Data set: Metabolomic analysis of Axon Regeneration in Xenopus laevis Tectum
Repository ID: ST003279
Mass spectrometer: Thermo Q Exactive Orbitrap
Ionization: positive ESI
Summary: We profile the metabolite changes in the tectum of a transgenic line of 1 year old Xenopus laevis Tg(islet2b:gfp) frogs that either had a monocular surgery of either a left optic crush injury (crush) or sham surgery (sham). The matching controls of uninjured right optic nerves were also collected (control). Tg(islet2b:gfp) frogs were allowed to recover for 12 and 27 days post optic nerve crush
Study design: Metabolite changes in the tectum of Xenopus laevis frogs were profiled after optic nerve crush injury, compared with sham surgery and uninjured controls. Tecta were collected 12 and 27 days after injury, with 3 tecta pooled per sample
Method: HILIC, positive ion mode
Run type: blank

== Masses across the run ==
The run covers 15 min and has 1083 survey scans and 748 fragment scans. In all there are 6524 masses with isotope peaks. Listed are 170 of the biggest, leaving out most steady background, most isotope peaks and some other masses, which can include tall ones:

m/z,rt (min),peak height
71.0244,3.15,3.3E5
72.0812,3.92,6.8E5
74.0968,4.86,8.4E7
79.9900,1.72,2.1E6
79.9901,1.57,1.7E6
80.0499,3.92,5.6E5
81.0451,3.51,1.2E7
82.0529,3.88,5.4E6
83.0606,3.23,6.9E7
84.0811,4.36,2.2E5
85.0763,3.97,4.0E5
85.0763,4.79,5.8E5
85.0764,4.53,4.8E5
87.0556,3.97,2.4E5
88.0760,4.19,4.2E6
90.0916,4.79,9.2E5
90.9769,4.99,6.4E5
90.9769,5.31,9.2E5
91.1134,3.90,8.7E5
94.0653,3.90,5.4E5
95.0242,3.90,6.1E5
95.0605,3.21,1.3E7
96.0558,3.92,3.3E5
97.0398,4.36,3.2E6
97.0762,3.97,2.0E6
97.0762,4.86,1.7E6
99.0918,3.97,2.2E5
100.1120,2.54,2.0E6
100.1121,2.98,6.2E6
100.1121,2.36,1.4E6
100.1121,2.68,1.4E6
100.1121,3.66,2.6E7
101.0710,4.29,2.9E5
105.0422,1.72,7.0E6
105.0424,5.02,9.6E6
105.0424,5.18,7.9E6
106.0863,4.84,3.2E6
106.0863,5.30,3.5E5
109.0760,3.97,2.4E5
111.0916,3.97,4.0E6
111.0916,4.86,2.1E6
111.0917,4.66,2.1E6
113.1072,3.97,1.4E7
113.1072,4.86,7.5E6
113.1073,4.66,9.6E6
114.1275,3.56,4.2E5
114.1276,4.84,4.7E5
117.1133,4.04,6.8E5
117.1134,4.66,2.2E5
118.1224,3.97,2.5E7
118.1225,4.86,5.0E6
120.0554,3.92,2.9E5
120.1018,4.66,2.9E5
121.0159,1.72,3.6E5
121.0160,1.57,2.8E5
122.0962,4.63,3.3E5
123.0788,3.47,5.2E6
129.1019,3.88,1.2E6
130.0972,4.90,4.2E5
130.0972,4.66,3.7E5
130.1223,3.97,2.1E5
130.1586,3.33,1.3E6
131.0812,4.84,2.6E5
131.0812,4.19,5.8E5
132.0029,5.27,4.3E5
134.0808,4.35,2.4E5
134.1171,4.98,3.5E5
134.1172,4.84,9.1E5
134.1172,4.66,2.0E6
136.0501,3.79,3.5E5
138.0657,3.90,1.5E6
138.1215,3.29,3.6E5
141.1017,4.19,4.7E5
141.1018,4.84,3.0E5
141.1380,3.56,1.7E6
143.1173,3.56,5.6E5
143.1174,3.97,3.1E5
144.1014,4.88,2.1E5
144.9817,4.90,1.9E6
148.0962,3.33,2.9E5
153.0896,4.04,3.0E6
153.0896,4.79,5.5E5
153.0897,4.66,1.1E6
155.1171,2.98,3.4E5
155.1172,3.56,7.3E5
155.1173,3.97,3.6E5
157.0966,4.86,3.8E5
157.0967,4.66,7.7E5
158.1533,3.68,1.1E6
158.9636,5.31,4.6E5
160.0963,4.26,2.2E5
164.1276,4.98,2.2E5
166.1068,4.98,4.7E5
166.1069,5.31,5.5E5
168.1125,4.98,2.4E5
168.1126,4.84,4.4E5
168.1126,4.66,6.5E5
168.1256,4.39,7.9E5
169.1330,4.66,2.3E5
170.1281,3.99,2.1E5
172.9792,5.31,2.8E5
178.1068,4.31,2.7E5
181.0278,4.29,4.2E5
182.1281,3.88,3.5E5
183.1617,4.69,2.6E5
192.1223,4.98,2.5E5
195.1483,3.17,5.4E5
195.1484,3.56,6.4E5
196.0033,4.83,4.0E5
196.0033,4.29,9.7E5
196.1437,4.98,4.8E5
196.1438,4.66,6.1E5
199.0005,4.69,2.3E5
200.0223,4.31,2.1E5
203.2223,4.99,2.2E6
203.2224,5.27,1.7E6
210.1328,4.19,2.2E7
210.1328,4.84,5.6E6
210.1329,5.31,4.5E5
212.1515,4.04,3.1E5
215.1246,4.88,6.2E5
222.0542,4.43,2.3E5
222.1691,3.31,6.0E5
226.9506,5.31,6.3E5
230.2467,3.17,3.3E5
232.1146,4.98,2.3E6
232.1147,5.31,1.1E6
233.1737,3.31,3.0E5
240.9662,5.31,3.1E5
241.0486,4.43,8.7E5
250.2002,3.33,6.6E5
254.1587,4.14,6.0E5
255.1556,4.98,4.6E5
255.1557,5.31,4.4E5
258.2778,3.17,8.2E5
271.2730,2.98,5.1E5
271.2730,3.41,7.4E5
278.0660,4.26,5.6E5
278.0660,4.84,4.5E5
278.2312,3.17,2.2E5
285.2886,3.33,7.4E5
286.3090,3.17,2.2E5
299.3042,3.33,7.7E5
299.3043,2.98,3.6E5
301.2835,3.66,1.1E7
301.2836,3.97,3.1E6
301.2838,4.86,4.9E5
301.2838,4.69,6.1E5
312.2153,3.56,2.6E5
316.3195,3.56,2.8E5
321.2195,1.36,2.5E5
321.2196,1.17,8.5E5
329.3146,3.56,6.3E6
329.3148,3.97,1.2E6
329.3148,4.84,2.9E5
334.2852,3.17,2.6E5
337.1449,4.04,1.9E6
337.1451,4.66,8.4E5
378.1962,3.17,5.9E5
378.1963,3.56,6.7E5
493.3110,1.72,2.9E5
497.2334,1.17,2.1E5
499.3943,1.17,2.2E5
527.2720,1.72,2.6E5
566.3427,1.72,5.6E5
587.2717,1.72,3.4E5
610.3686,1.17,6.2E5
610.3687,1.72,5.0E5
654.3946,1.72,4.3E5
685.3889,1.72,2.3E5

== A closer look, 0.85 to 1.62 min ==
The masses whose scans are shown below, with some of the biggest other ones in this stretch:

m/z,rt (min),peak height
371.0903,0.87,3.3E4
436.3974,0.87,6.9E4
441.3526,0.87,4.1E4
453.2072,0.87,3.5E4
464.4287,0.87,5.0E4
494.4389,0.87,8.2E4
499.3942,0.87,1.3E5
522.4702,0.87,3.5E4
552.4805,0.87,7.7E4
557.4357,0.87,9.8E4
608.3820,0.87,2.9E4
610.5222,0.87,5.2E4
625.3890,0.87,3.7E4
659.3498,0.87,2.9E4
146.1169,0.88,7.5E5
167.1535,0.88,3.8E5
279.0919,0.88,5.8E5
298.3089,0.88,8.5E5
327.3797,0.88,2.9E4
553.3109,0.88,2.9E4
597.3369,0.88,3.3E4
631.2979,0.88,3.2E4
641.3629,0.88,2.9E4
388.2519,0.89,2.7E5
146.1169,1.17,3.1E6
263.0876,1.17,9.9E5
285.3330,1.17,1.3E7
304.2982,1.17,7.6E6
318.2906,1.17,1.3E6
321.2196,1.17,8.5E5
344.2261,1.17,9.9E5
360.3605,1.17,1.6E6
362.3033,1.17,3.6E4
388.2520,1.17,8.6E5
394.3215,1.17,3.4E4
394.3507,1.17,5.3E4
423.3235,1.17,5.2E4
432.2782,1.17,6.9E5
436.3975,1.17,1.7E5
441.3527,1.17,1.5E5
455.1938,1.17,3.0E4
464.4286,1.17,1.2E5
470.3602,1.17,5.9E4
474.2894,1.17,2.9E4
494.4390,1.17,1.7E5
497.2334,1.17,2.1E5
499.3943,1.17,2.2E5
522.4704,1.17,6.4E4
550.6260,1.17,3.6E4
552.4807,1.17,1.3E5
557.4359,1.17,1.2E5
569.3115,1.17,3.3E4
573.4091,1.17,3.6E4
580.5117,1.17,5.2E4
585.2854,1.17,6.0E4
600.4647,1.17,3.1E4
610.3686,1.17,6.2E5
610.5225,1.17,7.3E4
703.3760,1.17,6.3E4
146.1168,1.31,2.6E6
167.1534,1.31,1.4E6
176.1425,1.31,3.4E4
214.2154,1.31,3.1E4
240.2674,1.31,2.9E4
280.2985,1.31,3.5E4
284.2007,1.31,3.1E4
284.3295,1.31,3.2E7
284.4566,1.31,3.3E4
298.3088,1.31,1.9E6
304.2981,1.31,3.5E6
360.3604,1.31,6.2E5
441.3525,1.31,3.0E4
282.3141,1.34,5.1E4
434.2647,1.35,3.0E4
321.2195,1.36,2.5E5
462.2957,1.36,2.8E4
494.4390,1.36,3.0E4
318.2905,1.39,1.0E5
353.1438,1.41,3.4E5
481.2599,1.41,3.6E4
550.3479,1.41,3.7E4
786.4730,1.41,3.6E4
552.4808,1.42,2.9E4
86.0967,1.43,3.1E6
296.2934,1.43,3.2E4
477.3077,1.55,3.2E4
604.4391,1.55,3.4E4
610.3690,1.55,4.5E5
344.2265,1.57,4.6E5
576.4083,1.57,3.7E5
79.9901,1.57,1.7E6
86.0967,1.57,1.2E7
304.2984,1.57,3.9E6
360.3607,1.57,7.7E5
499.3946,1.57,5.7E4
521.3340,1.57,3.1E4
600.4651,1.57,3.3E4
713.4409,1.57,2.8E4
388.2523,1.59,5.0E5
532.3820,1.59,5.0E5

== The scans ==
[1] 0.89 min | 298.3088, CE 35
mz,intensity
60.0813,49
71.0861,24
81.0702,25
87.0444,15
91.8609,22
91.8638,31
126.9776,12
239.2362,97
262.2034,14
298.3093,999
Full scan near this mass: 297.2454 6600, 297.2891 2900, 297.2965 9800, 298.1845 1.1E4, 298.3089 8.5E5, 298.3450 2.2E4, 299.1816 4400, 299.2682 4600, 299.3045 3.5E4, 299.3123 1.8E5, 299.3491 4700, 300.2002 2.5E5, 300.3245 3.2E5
Ion formula C19H40NO+; adduct and structure open.
Possible structures for C19H40NO [M]+ (probability):
- trimethyl(5-oxohexadecyl)azanium, CCCCCCCCCCCC(=O)CCCC[N+](C)(C)C: 0.13
- CCCCCCCCCCCCC(=O)CCC[N+](C)(C)C (in silico): 0.06
- not listed: 0.81
Annotated peaks:
- 60.0813 C3H10N+
- 71.0861 C5H11+
- 81.0702 C6H9+
- 239.2362 C16H31O+ loss of C3H9N
- 298.3093 precursor

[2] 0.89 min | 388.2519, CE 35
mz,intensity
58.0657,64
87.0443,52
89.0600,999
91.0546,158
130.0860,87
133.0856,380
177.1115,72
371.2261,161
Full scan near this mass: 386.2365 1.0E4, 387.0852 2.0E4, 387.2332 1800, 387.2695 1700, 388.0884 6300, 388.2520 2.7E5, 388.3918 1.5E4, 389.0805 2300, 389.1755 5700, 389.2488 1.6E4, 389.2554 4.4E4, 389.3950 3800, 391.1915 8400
Likely Octaethylene glycol, OCCOCCOCCOCCOCCOCCOCCOCCO or a close isomer (C16H34O9, [M+NH4]+). Class: Organooxygen compounds.
Possible structures for C16H34O9 [M+NH4]+ (probability):
- Octaethylene glycol, OCCOCCOCCOCCOCCOCCOCCOCCO: 0.44
- not listed: 0.56
Annotated peaks:
- 87.0443 C4H7O2+
- 89.0600 C4H9O2+
- 91.0546 C7H7+
- 133.0856 C6H13O3+
- 177.1115 C8H17O4+

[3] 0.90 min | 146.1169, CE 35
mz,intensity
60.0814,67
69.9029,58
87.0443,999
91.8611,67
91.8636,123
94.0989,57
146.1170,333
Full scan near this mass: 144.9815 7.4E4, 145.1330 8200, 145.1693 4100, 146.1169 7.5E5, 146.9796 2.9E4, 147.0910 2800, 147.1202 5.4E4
Tentatively Acetylcholine, CC(=O)OCC[N+](C)(C)C (C7H16NO2, [M]+).
Possible structures for C7H16NO2 [M]+ (probability):
- Acetylcholine, CC(=O)OCC[N+](C)(C)C: 0.66
- not listed: 0.34
Annotated peaks:
- 60.0814 C3H10N+ loss of C4H6O2
- 87.0443 C4H7O2+ loss of C3H9N
- 146.1170 precursor

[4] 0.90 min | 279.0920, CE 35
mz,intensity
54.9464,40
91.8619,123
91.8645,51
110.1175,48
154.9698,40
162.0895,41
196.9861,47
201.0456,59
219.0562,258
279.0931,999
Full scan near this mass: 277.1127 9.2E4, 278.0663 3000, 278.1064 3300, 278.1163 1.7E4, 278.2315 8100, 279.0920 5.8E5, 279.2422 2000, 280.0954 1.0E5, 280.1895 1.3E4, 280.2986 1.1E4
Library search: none. Formula: undetermined. Mass differences fit C6H6 to 201.0456.

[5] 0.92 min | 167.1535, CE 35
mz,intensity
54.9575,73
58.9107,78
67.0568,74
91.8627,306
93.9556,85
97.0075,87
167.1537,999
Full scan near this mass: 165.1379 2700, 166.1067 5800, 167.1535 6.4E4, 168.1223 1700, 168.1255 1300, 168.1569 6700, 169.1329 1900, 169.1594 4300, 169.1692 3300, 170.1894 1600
Tentative composition C10H19N2+. This scan alone may not settle the call.

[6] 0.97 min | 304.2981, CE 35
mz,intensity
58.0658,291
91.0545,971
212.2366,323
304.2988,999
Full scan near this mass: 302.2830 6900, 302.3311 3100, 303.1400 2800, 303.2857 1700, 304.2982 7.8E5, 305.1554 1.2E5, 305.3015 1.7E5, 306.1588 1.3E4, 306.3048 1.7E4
Benzododecinium, CCCCCCCCCCCC[N+](C)(C)Cc1ccccc1 or a close isomer (C21H38N, [M]+). Class: Benzene and substituted derivatives.
Annotated peaks:
- 58.0658 C3H8N+
- 91.0545 C7H7+
- 212.2366 C14H30N+ loss of C7H8
- 304.2988 precursor

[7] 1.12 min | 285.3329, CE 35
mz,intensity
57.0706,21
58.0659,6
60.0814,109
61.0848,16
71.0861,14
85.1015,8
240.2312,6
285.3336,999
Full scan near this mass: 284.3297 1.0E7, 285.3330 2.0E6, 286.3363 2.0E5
Likely formula C19H42N ([M]+, ion C19H42N+). Class: Organonitrogen compounds. The selected precursor is its M+1 isotope peak.

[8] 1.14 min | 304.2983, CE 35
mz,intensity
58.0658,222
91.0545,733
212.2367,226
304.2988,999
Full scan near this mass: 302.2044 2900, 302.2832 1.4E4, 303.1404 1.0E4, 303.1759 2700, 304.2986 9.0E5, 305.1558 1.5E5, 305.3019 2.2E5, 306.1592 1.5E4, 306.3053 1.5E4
Benzododecinium, CCCCCCCCCCCC[N+](C)(C)Cc1ccccc1 or a close isomer (C21H38N, [M]+). Class: Benzene and substituted derivatives.
Annotated peaks:
- 58.0658 C3H8N+
- 91.0545 C7H7+
- 212.2367 C14H30N+ loss of C7H8
- 304.2988 precursor

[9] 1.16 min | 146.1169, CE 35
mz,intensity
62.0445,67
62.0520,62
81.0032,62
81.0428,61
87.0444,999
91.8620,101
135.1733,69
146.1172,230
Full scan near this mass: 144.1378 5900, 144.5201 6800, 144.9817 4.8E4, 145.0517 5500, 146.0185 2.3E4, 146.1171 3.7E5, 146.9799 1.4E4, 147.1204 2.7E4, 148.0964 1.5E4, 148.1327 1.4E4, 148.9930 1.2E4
Ion formula C7H16NO2+; adduct and structure open. This scan alone may not settle the call.
Annotated peaks:
- 87.0444 C4H7O2+ loss of C3H9N
- 146.1172 precursor

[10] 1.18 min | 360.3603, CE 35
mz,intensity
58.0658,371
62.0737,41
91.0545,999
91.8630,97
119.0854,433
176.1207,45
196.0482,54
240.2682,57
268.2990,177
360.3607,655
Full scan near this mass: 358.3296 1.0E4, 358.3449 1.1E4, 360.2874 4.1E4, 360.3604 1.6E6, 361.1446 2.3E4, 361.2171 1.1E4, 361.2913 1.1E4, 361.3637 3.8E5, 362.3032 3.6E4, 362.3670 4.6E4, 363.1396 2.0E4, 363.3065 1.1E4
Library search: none. Formula: undetermined.

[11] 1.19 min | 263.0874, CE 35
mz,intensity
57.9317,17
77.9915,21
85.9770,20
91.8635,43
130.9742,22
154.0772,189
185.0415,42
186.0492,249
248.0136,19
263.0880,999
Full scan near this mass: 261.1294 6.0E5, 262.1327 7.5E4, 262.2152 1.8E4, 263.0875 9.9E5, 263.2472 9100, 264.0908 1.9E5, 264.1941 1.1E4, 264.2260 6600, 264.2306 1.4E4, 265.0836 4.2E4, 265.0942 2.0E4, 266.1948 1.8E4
Tentatively triphenylsulfonium, c1ccc([S+](c2ccccc2)c2ccccc2)cc1 or a related isomer (C18H15S, [M]+).
Possible structures for C18H15S [M]+ (probability):
- triphenylsulfonium, c1ccc([S+](c2ccccc2)c2ccccc2)cc1: 0.48
- not listed: 0.52
Annotated peaks:
- 154.0772 C12H10+•
- 185.0415 C12H9S+ loss of C6H6
- 186.0492 C12H10S+•
- 263.0880 precursor

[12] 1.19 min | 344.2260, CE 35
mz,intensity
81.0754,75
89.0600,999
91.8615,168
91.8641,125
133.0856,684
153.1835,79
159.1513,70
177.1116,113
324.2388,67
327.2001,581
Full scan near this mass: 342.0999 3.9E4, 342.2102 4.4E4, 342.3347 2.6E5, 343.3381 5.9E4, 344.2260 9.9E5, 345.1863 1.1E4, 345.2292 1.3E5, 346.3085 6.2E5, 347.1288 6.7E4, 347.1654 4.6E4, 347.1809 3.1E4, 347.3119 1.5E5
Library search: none. Formula: undetermined. Mass differences fit NH3 to 327.2001.

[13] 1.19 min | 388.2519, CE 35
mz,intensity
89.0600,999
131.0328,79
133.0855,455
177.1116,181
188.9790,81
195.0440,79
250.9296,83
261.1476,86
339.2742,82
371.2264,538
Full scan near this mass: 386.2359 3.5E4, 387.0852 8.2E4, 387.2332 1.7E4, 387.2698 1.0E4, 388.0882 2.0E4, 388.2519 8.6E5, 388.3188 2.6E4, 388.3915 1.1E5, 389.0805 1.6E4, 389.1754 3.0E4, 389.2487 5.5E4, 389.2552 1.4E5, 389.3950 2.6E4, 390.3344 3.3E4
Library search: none. Formula: undetermined. Mass differences fit NH3 to 371.2264.

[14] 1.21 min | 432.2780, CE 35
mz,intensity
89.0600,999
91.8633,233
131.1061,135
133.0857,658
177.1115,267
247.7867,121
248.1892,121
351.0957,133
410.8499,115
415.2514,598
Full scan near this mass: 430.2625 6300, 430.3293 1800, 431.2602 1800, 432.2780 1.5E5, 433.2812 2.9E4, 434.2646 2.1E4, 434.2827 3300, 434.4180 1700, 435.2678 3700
Tentative composition C18H42NO10+. The call may need more than this one scan.
Possible structures for C18H38O10 [M+NH4]+ (probability):
- Nonaethylene glycol, OCCOCCOCCOCCOCCOCCOCCOCCOCCO: 0.48
- not listed: 0.52
Annotated peaks:
- 89.0600 C4H9O2+
- 131.1061 C7H15O2+
- 133.0857 C6H13O3+
- 177.1115 C8H17O4+

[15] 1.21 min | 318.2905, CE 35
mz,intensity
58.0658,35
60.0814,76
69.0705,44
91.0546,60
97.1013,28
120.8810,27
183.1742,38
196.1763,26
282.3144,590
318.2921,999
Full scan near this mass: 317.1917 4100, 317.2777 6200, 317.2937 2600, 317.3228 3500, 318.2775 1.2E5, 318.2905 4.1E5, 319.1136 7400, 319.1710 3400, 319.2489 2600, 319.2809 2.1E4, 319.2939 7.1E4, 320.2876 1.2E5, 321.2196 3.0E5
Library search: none. Formula: undetermined. Mass differences fit HCl to 282.3144.

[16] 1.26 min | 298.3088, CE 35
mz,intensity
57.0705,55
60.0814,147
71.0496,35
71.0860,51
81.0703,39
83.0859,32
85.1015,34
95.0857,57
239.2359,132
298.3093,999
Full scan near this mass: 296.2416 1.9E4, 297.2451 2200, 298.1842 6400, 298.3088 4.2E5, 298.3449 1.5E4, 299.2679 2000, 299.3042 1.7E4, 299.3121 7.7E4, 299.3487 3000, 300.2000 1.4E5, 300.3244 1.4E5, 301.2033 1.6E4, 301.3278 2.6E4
Likely formula C19H40NO ([M]+, ion C19H40NO+).
Possible structures for C19H40NO [M]+ (probability):
- CCCCCCCCCCCCC(=O)CCC[N+](C)(C)C (in silico): 0.15
- trimethyl(5-oxohexadecyl)azanium, CCCCCCCCCCCC(=O)CCCC[N+](C)(C)C: 0.05
- not listed: 0.80
Annotated peaks:
- 57.0705 C4H9+
- 60.0814 C3H10N+
- 71.0496 C4H7O+
- 71.0860 C5H11+
- 81.0703 C6H9+
- 83.0859 C6H11+
- 85.1015 C6H13+
- 95.0857 C7H11+
- 239.2359 C16H31O+ loss of C3H9N
- 298.3093 precursor

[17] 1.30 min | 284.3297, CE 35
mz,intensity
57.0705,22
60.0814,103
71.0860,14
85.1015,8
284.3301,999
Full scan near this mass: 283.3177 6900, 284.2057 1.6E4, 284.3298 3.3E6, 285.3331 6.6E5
Likely formula C19H42N ([M]+, ion C19H42N+). Class: Organonitrogen compounds.
Possible structures for C19H42N [M]+ (probability):
- cetrimonium, CCCCCCCCCCCCCCCC[N+](C)(C)C: 0.14
- not listed: 0.86
Annotated peaks:
- 57.0705 C4H9+
- 60.0814 C3H10N+
- 71.0860 C5H11+
- 85.1015 C6H13+
- 284.3301 precursor

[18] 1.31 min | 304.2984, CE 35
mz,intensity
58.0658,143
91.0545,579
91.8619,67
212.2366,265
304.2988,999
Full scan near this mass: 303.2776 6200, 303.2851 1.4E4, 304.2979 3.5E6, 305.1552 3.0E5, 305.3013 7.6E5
Benzododecinium, CCCCCCCCCCCC[N+](C)(C)Cc1ccccc1 or a close isomer (C21H38N, [M]+). Class: Benzene and substituted derivatives.
Annotated peaks:
- 58.0658 C3H8N+
- 91.0545 C7H7+
- 212.2366 C14H30N+ loss of C7H8
- 304.2988 precursor

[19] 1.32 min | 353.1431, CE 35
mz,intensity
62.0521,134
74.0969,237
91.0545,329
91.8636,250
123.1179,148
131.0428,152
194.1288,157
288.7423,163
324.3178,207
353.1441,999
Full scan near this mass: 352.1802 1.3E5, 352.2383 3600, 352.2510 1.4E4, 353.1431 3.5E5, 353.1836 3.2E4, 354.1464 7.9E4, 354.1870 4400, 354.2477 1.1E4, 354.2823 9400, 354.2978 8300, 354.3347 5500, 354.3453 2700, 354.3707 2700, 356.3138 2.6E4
Tentative composition C25H22P+. This scan alone may not settle the call.

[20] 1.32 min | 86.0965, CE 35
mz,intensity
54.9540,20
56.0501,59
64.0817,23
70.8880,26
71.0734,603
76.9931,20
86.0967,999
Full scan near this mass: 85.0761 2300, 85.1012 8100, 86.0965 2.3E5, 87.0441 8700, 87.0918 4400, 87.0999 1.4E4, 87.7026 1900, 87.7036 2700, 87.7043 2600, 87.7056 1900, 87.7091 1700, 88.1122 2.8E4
Tentative composition C5H12N+.
Possible structures (probability):
- n,n,n-trimethylethenaminium, C=C[N+](C)(C)C as [M]+: 0.17
- diethyl(methanidylidene)azanium, [CH-]=[N+](CC)CC as [M+H]+: 0.07
- N-ethenyl-N-methylethanamine, C=CN(C)CC as [M+H]+: 0.03
- not listed: 0.73
Annotated peaks:
- 56.0501 C3H6N+ loss of C2H6
- 86.0967 precursor

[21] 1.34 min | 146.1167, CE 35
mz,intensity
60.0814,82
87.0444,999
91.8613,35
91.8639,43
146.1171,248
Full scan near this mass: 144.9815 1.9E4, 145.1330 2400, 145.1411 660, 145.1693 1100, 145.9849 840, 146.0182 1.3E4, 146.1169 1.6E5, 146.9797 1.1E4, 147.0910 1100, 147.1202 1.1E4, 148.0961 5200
Tentatively Acetylcholine, CC(=O)OCC[N+](C)(C)C (C7H16NO2, [M]+).
Possible structures for C7H16NO2 [M]+ (probability):
- Acetylcholine, CC(=O)OCC[N+](C)(C)C: 0.67
- not listed: 0.33
Annotated peaks:
- 60.0814 C3H10N+ loss of C4H6O2
- 87.0444 C4H7O2+ loss of C3H9N
- 146.1171 precursor

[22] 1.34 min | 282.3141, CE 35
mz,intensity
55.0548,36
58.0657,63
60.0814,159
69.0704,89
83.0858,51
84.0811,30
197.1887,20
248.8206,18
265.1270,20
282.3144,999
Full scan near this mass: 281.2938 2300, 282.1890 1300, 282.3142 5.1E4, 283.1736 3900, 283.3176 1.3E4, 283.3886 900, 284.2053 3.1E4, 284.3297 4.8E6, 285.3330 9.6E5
Likely formula C19H40N ([M]+, ion C19H40N+). Class: Organonitrogen compounds.
Annotated peaks:
- 55.0548 C4H7+
- 58.0657 C3H8N+
- 60.0814 C3H10N+
- 69.0704 C5H9+
- 83.0858 C6H11+
- 84.0811 C5H10N+
- 282.3144 precursor

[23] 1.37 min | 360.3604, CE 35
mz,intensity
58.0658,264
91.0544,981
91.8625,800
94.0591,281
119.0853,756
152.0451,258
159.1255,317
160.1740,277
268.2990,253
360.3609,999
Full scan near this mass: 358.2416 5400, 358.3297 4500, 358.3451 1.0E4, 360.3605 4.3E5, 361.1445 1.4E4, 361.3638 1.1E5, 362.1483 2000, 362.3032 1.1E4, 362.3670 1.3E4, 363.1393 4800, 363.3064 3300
Tentative composition C25H46N+. Class: Benzene and substituted derivatives.
Possible structures for C25H46N [M]+ (probability):
- Cetalkonium, CCCCCCCCCCCCCCCC[N+](C)(C)Cc1ccccc1: 0.29
- not listed: 0.71
Annotated peaks:
- 58.0658 C3H8N+
- 91.0544 C7H7+
- 119.0853 C9H11+
- 268.2990 C18H38N+ loss of C7H8
- 360.3609 precursor

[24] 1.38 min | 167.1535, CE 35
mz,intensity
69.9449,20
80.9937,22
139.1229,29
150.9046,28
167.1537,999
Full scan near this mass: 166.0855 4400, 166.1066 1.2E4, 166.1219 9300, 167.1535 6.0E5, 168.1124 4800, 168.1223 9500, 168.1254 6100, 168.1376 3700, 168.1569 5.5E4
Tentative composition C10H19N2+.

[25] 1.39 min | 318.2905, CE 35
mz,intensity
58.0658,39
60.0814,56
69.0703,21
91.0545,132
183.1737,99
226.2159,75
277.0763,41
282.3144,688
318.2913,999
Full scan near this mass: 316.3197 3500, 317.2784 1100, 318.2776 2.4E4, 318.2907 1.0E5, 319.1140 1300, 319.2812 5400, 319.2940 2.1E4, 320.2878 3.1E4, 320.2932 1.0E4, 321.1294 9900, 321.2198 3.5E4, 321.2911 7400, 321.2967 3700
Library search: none. Formula: undetermined. Mass differences fit HCl to 282.3144.

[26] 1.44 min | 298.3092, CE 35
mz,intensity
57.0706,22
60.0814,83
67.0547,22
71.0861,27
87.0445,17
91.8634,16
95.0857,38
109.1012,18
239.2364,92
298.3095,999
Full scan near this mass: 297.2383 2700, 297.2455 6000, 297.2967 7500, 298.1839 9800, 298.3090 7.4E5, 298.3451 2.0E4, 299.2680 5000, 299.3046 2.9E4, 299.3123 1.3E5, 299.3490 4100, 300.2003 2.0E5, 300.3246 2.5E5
Likely formula C19H40NO ([M]+, ion C19H40NO+).
Possible structures for C19H40NO [M]+ (probability):
- CCCCCCCCCCCCC(=O)CCC[N+](C)(C)C (in silico): 0.15
- trimethyl(5-oxohexadecyl)azanium, CCCCCCCCCCCC(=O)CCCC[N+](C)(C)C: 0.05
- not listed: 0.80
Annotated peaks:
- 57.0706 C4H9+
- 60.0814 C3H10N+
- 67.0547 C5H7+
- 71.0861 C5H11+
- 95.0857 C7H11+
- 109.1012 C8H13+
- 239.2364 C16H31O+ loss of C3H9N
- 298.3095 precursor

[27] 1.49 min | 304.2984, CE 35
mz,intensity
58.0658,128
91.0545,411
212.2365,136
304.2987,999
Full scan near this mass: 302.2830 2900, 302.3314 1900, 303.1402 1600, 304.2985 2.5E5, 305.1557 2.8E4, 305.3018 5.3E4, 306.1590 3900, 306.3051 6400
Benzododecinium, CCCCCCCCCCCC[N+](C)(C)Cc1ccccc1 or a close isomer (C21H38N, [M]+). Class: Benzene and substituted derivatives.
Annotated peaks:
- 58.0658 C3H8N+
- 91.0545 C7H7+
- 212.2365 C14H30N+ loss of C7H8
- 304.2987 precursor

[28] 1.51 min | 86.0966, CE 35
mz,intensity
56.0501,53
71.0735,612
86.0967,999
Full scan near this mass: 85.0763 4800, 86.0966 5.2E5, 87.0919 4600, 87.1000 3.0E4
Tentative composition C5H12N+.
Possible structures (probability):
- n,n,n-trimethylethenaminium, C=C[N+](C)(C)C as [M]+: 0.17
- diethyl(methanidylidene)azanium, [CH-]=[N+](CC)CC as [M+H]+: 0.07
- N-ethenyl-N-methylethanamine, C=CN(C)CC as [M+H]+: 0.03
- not listed: 0.73
Annotated peaks:
- 56.0501 C3H6N+ loss of C2H6
- 86.0967 precursor

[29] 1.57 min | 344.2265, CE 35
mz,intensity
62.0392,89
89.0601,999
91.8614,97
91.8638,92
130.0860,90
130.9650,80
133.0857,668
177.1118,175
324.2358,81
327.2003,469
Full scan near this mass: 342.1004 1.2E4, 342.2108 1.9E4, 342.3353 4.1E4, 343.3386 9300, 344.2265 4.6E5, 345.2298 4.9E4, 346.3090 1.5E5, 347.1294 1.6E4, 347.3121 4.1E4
Best structure, with high confidence: heptaethylene glycol, OCCOCCOCCOCCOCCOCCOCCO (C14H30O8, [M+NH4]+).
Possible structures for C14H30O8 [M+NH4]+ (probability):
- heptaethylene glycol, OCCOCCOCCOCCOCCOCCOCCO: 0.91
- not listed: 0.09
Annotated peaks:
- 89.0601 C4H9O2+ (piece *CCOCCO)
- 133.0857 C6H13O3+ (piece *CCOCCOCCO)
- 177.1118 C8H17O4+ (piece *CCOCCOCCOCCO)
- 327.2003 C14H31O8+ loss of NH3

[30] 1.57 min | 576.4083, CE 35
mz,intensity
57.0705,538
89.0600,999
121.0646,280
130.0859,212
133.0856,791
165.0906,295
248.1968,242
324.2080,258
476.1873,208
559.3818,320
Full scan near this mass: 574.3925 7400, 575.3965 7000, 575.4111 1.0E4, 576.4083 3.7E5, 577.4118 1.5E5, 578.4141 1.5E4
Tentative composition C30H58NO9+. This scan alone may not settle the call.
Annotated peaks:
- 57.0705 C4H9+
- 89.0600 C4H9O2+
- 121.0646 C8H9O+
- 133.0856 C6H13O3+
- 165.0906 C10H13O2+

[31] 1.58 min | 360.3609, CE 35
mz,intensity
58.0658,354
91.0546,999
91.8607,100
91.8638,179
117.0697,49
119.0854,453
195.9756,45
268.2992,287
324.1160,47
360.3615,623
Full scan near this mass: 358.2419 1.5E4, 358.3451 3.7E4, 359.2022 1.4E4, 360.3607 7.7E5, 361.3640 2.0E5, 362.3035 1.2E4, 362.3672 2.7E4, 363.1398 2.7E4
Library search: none. Formula: undetermined.

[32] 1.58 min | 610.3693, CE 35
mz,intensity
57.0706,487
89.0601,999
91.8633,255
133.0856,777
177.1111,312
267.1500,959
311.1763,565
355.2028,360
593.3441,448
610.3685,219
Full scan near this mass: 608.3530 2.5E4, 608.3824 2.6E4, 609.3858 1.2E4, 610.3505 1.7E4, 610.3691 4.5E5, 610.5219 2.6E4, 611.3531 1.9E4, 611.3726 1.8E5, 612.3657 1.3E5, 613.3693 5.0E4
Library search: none. Formula: undetermined. Mass differences fit NH3 to 593.3441.

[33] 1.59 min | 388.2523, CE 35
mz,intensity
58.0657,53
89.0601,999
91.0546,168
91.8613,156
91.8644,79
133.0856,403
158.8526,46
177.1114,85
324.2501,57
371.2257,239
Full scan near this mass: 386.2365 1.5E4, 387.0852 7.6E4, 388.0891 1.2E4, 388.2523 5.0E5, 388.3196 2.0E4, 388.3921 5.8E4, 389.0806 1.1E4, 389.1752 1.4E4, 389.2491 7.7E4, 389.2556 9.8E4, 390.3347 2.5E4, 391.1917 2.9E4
Tentatively Octaethylene glycol, OCCOCCOCCOCCOCCOCCOCCOCCO (C16H34O9, [M+NH4]+).
Possible structures for C16H34O9 [M+NH4]+ (probability):
- Octaethylene glycol, OCCOCCOCCOCCOCCOCCOCCOCCO: 0.62
- not listed: 0.38
Annotated peaks:
- 89.0601 C4H9O2+
- 91.0546 C7H7+
- 133.0856 C6H13O3+
- 177.1114 C8H17O4+

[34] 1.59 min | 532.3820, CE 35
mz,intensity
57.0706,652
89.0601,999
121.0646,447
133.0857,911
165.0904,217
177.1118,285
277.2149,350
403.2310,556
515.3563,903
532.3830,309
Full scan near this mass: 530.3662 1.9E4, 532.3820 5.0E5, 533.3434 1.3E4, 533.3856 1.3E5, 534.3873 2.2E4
Tentatively CC(C)(C)CC(C)(C)c1ccc(OCCOCCOCCOCCOCCOCCOCCO)cc1 or a related isomer (C28H50O8, [M+NH4]+). Class: Benzene and substituted derivatives.
Possible structures for C28H50O8 [M+NH4]+ (probability):
- CC(C)(C)CC(C)(C)c1ccc(OCCOCCOCCOCCOCCOCCOCCO)cc1: 0.43
- not listed: 0.57
Annotated peaks:
- 57.0706 C4H9+
- 121.0646 C8H9O+
- 165.0904 C10H13O2+
- 515.3563 C28H51O8+ loss of NH3
- 532.3830 precursor

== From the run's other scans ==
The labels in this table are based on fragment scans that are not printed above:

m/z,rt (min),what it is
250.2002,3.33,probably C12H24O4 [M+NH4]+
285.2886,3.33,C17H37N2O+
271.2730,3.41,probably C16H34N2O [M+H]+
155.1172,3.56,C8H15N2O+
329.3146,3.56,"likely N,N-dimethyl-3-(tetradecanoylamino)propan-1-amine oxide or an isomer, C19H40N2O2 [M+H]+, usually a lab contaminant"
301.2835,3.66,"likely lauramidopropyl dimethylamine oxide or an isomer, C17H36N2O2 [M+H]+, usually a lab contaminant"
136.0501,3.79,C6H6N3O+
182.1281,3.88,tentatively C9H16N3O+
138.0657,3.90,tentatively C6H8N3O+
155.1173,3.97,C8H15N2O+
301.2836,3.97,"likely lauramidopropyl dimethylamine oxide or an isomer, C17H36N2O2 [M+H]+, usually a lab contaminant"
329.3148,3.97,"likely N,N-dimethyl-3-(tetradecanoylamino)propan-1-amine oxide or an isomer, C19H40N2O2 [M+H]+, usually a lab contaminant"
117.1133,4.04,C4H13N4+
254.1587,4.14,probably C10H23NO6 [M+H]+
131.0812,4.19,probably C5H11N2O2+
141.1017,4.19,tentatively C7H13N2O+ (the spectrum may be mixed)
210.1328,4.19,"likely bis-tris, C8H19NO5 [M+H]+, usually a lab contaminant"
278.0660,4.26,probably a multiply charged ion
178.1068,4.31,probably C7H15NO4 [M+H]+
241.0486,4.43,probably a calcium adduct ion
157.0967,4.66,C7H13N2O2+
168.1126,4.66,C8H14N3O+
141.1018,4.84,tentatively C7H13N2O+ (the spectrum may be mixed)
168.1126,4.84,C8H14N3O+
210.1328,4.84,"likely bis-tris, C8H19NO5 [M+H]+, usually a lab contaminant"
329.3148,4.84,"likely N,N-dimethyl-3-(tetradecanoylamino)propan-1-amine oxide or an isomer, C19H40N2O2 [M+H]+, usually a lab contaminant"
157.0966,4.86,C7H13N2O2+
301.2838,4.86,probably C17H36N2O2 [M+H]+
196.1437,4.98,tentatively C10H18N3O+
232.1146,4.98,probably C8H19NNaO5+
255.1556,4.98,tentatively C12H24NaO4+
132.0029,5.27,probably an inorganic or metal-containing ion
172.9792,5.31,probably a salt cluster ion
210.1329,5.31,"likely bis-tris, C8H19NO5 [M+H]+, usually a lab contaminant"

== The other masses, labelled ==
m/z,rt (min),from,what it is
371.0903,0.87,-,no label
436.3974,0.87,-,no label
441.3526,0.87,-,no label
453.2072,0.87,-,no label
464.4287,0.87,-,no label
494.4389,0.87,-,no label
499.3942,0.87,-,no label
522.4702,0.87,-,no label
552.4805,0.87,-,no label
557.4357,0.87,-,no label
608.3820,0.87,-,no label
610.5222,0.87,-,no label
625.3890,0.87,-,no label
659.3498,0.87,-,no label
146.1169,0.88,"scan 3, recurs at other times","tentatively Acetylcholine, C7H16NO2 [M]+ (perhaps background, or a peak's tail)"
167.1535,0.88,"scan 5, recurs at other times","tentatively C10H19N2+ (perhaps background, or a peak's tail)"
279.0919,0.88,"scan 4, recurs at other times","no label (perhaps background, or a peak's tail)"
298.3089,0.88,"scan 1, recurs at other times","C19H40NO+ (perhaps background, or a peak's tail)"
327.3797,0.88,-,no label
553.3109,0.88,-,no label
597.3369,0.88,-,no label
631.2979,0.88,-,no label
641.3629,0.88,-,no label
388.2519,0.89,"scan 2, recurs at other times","likely Octaethylene glycol or an isomer, C16H34O9 [M+NH4]+, usually a lab contaminant (perhaps background, or a peak's tail)"
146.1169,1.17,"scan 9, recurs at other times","probably C7H16NO2+ (perhaps background, or a peak's tail)"
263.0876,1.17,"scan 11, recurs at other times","tentatively triphenylsulfonium or an isomer, C18H15S [M]+ (perhaps background, or a peak's tail)"
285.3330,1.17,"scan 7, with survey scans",probably an isotope peak of 284.3296
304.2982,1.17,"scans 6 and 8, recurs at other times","Benzododecinium or an isomer, C21H38N [M]+, usually a lab contaminant (perhaps background, or a peak's tail)"
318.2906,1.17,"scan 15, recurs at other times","no label (perhaps background, or a peak's tail)"
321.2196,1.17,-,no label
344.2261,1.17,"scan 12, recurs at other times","no label (perhaps background, or a peak's tail)"
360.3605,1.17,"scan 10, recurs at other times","no label (perhaps background, or a peak's tail)"
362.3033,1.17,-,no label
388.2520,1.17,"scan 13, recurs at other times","no label (perhaps background, or a peak's tail)"
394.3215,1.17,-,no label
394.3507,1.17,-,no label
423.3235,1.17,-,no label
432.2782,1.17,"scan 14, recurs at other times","tentatively C18H42NO10+ (perhaps background, or a peak's tail)"
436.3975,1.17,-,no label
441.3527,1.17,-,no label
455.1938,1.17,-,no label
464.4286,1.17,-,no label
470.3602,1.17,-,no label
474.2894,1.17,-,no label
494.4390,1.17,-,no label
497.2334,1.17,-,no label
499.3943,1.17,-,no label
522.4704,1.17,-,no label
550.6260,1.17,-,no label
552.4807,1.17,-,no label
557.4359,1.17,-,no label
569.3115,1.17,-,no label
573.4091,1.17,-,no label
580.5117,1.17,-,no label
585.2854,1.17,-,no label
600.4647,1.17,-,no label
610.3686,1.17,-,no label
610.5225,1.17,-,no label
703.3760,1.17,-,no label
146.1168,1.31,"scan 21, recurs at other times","tentatively Acetylcholine, C7H16NO2 [M]+ (perhaps background, or a peak's tail)"
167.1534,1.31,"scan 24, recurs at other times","tentatively C10H19N2+ (perhaps background, or a peak's tail)"
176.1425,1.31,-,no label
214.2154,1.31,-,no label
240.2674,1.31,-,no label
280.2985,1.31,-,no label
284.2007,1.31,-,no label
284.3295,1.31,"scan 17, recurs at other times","probably C19H42N [M]+ (perhaps background, or a peak's tail)"
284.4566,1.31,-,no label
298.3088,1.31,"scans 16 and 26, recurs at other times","probably C19H40NO [M]+ (perhaps background, or a peak's tail)"
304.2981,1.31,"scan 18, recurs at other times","Benzododecinium or an isomer, C21H38N [M]+, usually a lab contaminant (perhaps background, or a peak's tail)"
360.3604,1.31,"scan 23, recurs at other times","tentatively C25H46N+ (perhaps background, or a peak's tail)"
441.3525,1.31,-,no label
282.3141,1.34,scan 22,probably C19H40N [M]+
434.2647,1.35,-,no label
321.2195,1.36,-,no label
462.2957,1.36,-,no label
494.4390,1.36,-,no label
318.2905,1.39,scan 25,no label
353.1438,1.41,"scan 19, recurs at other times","tentatively C25H22P+ (perhaps background, or a peak's tail)"
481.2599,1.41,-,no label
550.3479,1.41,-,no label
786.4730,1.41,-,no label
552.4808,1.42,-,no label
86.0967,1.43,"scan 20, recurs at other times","tentatively C5H12N+ (perhaps background, or a peak's tail)"
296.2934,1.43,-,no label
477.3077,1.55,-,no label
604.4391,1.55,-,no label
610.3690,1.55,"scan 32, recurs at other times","no label (perhaps background, or a peak's tail)"
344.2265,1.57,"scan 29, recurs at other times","heptaethylene glycol, C14H30O8 [M+NH4]+, usually a lab contaminant (perhaps background, or a peak's tail)"
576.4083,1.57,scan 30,tentatively C30H58NO9+
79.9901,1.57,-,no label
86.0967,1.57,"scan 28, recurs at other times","tentatively C5H12N+ (perhaps background, or a peak's tail)"
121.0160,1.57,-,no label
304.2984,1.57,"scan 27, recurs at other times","Benzododecinium or an isomer, C21H38N [M]+, usually a lab contaminant (perhaps background, or a peak's tail)"
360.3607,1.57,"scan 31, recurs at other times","no label (perhaps background, or a peak's tail)"
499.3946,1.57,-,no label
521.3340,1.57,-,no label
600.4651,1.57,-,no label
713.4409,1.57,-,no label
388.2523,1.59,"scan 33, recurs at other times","tentatively Octaethylene glycol, C16H34O9 [M+NH4]+, usually a lab contaminant (perhaps background, or a peak's tail)"
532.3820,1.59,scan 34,"tentatively CC(C)(C)CC(C)(C)c1ccc(OCCOCCOCCOCCOCCOCCOCCO)cc1 or an isomer, C28H50O8 [M+NH4]+, usually a lab contaminant"
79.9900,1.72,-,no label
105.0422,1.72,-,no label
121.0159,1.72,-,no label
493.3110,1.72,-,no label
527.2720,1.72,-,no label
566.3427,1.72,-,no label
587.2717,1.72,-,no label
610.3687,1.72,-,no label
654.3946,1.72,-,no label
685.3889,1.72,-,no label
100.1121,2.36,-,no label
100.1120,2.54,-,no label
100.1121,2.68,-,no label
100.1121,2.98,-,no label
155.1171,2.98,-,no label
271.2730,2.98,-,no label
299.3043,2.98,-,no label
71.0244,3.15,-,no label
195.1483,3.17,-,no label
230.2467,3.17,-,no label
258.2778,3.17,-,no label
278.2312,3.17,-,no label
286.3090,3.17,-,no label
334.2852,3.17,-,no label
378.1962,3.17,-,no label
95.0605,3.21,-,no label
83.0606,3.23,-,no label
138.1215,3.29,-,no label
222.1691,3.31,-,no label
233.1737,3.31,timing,probably [M+H]+ of the molecule that gives 250.2002 (C12H24O4)
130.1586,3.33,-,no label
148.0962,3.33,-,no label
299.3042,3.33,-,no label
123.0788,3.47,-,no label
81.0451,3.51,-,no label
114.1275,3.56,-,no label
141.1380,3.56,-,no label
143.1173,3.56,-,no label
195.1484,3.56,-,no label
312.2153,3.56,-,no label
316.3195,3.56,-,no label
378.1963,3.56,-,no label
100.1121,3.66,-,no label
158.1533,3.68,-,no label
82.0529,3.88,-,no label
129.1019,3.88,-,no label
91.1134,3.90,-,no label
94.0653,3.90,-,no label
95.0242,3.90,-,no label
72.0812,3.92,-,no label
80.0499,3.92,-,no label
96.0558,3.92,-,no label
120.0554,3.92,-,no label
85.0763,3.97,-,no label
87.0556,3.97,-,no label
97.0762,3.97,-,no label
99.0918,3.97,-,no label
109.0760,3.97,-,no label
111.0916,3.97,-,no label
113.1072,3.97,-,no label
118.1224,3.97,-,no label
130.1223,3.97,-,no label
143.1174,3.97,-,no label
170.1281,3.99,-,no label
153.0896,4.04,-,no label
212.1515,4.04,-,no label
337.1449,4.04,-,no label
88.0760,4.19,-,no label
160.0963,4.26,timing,probably [M+H-H2O]+ of the molecule that gives 178.1068 (C7H15NO4)
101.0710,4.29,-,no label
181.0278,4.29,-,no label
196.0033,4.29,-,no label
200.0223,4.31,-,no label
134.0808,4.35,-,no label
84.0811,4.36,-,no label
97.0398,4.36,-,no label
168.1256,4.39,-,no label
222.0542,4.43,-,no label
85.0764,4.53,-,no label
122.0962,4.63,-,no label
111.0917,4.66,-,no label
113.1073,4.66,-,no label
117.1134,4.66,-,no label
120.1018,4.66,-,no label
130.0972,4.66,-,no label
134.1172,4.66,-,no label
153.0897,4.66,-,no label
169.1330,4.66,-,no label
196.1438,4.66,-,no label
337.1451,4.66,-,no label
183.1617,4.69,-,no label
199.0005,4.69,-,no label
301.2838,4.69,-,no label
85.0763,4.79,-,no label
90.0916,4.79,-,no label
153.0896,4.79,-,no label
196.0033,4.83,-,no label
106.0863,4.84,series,"probably an ethoxylated polymer, in a series with steps of C2H4O"
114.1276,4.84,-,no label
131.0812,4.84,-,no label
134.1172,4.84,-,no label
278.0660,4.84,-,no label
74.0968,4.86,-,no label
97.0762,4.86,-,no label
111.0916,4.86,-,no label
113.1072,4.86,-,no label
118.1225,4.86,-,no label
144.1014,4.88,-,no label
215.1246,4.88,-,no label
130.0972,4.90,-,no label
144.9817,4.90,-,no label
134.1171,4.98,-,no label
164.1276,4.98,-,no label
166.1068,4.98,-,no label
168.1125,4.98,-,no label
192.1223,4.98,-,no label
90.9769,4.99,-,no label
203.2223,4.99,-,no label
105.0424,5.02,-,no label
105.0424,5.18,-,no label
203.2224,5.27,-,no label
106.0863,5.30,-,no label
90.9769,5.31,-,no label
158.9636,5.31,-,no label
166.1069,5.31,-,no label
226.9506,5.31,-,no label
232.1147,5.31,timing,"probably [M+Na]+ of the molecule that gives 210.1329 (likely bis-tris), usually a lab contaminant"
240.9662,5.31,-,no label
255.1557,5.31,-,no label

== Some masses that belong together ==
- At 3.33 min, 2 masses probably come from one molecule, C12H24O4: 250.2002 [M+NH4]+ and 233.1737 [M+H]+.
- At 4.31 min, 2 masses probably come from one molecule, C7H15NO4: 178.1068 [M+H]+ and 160.0963 [M+H-H2O]+.
- At 5.31 min, 2 masses probably come from one molecule, likely bis-tris (C8H19NO5), usually a lab contaminant: 210.1329 [M+H]+ and 232.1147 [M+Na]+.